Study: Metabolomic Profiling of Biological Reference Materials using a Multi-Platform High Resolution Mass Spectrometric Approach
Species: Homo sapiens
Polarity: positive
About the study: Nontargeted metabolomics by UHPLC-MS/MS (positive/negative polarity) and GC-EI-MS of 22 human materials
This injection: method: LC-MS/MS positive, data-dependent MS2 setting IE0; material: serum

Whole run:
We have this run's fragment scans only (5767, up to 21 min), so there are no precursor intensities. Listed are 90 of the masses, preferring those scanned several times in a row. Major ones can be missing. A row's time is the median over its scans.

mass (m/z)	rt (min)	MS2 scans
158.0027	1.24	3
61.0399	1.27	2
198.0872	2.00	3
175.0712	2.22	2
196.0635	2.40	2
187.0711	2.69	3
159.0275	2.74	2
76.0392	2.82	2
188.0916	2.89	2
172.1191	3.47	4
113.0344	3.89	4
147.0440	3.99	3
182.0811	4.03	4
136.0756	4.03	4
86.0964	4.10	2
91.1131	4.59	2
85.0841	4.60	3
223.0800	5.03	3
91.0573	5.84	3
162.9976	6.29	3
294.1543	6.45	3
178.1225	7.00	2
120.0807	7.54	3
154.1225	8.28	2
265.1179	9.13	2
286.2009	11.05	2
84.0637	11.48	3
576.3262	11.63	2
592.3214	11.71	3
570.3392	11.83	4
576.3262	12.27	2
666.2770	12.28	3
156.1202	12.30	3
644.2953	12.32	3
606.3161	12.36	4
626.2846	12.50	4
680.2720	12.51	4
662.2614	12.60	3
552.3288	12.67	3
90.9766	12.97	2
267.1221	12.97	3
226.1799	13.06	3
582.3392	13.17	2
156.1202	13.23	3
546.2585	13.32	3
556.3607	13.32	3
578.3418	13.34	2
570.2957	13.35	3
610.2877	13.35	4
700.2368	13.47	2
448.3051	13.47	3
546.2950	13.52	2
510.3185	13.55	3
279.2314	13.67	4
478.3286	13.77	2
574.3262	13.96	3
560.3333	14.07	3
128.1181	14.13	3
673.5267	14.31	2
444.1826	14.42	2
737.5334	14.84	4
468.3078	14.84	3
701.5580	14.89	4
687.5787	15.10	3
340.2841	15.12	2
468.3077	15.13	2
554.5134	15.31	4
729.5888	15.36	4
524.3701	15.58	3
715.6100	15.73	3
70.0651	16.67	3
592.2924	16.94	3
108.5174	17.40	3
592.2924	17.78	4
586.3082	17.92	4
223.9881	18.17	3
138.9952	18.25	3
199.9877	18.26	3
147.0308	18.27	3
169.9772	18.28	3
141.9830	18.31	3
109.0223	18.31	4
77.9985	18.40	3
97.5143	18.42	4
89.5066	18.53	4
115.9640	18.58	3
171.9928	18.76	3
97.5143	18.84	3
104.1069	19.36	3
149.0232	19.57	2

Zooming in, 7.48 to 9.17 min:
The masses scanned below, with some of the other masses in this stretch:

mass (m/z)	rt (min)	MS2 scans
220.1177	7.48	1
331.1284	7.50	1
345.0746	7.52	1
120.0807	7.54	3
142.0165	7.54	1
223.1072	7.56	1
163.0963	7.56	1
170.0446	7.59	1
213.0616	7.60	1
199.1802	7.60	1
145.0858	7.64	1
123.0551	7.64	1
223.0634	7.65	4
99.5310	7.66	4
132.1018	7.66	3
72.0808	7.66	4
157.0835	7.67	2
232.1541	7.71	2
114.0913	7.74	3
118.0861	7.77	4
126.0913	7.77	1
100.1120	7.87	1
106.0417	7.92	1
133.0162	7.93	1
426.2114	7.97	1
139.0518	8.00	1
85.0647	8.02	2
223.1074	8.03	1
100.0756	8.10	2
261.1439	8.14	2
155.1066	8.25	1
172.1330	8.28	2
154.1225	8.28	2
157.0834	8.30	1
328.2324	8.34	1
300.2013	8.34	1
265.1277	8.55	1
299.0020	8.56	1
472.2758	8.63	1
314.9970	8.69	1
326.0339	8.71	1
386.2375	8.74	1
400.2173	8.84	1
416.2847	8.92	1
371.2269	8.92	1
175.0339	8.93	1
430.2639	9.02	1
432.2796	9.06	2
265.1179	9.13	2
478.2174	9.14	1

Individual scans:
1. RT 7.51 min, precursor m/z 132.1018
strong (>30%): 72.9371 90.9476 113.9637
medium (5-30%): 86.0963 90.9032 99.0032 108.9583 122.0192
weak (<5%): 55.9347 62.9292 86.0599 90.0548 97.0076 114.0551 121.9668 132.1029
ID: The ion is C6H14NO2+. Some main peaks are unassigned, so the spectrum may be mixed.

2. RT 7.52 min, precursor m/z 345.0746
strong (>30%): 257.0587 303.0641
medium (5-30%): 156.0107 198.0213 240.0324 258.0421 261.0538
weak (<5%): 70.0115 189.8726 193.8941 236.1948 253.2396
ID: C13H17N2O7S+; most likely C13H16N2O7S as [M+H]+. No structure assigned. This scan alone may not settle the call. Estimated probability 0.71.

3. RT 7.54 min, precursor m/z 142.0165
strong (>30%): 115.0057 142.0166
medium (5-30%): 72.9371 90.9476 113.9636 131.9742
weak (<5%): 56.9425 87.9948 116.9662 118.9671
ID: Ion formula probably C5H5ClN3+. Estimated probability 0.60.
Candidates for C5H4ClN3 [M+H]+, with the chance of each:
- 2-(4-chloropyrazol-1-yl)acetonitrile, N#CCn1cc(Cl)cn1 (0.13)
- N#CCc1[nH]cnc1Cl (in silico) (0.06)
- none of these (0.81)

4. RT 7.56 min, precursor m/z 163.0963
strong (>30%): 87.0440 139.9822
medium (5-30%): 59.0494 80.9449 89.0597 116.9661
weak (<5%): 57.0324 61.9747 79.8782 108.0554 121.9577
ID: Ion formula probably C7H15O4+. Some main peaks are unassigned, so the spectrum may be mixed.

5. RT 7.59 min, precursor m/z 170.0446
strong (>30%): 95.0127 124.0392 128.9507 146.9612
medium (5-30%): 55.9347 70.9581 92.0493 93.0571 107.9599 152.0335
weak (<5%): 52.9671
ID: The ion is C7H8NO4+.

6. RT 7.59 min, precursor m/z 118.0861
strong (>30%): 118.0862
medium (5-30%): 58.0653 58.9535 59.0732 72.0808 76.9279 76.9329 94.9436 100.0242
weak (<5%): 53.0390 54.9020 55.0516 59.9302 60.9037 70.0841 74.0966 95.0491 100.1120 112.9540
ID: The ion is C5H12NO2+.

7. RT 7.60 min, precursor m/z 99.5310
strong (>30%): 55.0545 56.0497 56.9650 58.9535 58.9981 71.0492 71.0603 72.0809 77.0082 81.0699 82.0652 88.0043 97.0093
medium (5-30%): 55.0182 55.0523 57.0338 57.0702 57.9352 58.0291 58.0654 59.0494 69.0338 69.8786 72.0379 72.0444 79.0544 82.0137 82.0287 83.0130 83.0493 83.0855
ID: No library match. No confident formula.

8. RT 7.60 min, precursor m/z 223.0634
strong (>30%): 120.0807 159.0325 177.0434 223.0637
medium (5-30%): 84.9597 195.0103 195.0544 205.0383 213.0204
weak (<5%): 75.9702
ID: Likely metal adduct ion. Estimated probability 0.53.

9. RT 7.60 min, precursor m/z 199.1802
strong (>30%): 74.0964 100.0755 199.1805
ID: C11H23N2O+; most likely C11H22N2O as [M+H]+. No structure assigned. Estimated probability 0.89. Class: Organic carbonic acids and derivatives.
Candidates for C11H22N2O [M+H]+, with the chance of each:
- 3-cyclohexyl-1,1-diethylurea, CCN(CC)C(=O)NC1CCCCC1 (0.11)
- none of these (0.89)

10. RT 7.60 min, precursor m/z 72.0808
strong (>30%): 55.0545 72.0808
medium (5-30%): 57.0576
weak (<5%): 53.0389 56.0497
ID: The ion is C4H10N+. Estimated probability 1.00.

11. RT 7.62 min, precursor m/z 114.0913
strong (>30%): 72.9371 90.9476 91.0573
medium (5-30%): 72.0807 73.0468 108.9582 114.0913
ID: The ion is C6H12NO+. This ion alone may not settle the call. Some main peaks are unassigned, so the spectrum may be mixed.

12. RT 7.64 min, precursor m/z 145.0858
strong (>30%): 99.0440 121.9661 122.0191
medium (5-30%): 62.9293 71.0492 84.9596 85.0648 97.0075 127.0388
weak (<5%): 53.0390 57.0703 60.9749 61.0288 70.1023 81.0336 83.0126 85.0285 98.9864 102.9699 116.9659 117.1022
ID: C7H13O3+; most likely C7H12O3 as [M+H]+. No structure assigned. Some main peaks are unassigned, so the spectrum may be mixed.

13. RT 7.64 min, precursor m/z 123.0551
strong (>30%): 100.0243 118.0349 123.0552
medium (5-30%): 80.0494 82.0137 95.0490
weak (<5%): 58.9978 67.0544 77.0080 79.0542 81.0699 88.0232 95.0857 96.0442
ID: Ion formula probably C6H7N2O+.

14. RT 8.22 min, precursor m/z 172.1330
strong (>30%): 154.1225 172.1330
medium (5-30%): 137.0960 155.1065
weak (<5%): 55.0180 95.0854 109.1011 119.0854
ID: Level 2: gabapentin | C9H17NO2 | [M+H]+ | NCC1(CC(=O)O)CCCCC1

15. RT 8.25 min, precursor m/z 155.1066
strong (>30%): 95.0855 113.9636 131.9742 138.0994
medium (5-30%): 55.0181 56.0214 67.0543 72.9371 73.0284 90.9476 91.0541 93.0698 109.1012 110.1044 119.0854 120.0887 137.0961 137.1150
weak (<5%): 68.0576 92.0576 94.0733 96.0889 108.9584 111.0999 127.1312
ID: Elutes with scan 14, and together they fit one molecule, C9H17NO2, as [M+H]+ there and [M+H-NH3]+ here. So this ion is probably C9H15O2+.

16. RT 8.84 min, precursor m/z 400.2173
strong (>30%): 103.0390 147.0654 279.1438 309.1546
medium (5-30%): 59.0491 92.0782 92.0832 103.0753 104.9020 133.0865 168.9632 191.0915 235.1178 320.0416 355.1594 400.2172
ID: C16H34NO10+; most likely C16H30O10 as [M+NH4]+. No structure assigned. Estimated probability 0.86. Class: Carboxylic acids and derivatives. This scan alone may not settle the call.
Candidates for C16H30O10 [M+NH4]+, with the chance of each:
- COC(=O)CCOCCOCCOCCOCCOCCOCC(=O)O (0.11)
- CCOC(=O)COCCOCCOCCOCCOCCOCC(=O)O (in silico) (0.09)
- none of these (0.80)

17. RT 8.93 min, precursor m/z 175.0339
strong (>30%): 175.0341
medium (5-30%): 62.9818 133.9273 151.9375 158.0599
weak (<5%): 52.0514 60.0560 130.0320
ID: Likely inorganic or metal-containing ion. Estimated probability 0.80.

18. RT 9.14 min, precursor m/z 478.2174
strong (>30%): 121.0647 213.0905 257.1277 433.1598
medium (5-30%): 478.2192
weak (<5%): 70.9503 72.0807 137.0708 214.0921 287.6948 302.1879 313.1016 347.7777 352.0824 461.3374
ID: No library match. Tentative formulas, best first: C23H32N3O8+ 0.37. Neutral losses: C2H7N to 433.1598. Fragments with one fitting formula: 121.0647 C8H9O+.

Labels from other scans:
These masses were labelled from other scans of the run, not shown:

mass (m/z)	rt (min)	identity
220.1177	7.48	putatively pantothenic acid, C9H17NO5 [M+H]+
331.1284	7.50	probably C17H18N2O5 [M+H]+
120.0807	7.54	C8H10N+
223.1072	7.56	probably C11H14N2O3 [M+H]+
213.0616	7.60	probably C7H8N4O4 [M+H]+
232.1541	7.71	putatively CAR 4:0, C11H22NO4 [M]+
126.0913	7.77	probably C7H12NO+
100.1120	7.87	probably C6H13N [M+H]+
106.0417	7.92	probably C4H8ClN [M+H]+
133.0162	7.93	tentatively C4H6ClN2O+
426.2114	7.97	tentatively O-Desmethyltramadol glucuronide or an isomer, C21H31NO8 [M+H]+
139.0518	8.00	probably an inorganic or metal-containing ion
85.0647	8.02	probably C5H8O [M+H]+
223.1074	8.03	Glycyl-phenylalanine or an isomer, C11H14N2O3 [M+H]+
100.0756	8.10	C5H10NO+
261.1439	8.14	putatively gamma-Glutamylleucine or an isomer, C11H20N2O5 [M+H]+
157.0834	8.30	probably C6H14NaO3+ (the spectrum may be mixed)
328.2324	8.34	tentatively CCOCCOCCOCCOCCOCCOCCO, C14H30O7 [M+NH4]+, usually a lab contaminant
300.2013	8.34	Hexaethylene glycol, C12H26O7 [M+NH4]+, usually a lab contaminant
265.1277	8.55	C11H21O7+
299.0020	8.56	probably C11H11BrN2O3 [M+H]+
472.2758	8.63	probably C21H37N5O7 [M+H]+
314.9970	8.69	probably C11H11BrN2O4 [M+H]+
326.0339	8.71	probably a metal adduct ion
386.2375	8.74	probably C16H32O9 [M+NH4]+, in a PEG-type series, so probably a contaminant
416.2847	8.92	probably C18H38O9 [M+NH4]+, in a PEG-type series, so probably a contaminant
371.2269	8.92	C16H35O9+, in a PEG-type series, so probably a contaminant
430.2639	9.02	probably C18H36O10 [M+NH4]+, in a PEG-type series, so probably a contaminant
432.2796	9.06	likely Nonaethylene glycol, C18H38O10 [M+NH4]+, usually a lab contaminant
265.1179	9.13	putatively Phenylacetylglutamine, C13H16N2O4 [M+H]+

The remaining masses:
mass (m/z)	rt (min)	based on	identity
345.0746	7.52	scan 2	probably C13H16N2O7S [M+H]+
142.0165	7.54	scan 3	tentatively C5H5ClN3+
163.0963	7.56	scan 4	tentatively C7H15O4+ (the spectrum may be mixed)
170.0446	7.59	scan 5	probably C7H8NO4+
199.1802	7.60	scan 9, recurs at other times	probably C11H22N2O [M+H]+ (perhaps background, or a peak's tail)
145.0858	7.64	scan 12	probably C7H12O3 [M+H]+ (the spectrum may be mixed)
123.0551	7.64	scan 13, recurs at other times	tentatively C6H7N2O+ (perhaps background, or a peak's tail)
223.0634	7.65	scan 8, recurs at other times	probably a metal adduct ion (perhaps background, or a peak's tail)
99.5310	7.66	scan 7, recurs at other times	unassigned (perhaps background, or a peak's tail)
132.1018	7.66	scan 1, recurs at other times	probably C6H14NO2+ (the spectrum may be mixed) (perhaps background, or a peak's tail)
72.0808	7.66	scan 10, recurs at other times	C4H10N+ (perhaps background, or a peak's tail)
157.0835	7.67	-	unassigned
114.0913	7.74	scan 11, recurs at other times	probably C6H12NO+ (the spectrum may be mixed) (perhaps background, or a peak's tail)
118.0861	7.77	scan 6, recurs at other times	probably C5H12NO2+ (perhaps background, or a peak's tail)
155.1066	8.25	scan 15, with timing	probably [M+H-NH3]+ of the molecule that gives 172.1330 (putatively gabapentin)
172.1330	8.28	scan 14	putatively gabapentin, C9H17NO2 [M+H]+
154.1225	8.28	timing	probably [M+H-H2O]+ of the molecule that gives 172.1330 (putatively gabapentin)
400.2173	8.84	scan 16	probably C16H30O10 [M+NH4]+
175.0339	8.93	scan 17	probably an inorganic or metal-containing ion
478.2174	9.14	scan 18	unassigned

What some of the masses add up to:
- At 8.28 min, 3 masses probably come from one molecule, putatively gabapentin (C9H17NO2): 172.1330 [M+H]+, 154.1225 [M+H-H2O]+ and 155.1066 [M+H-NH3]+.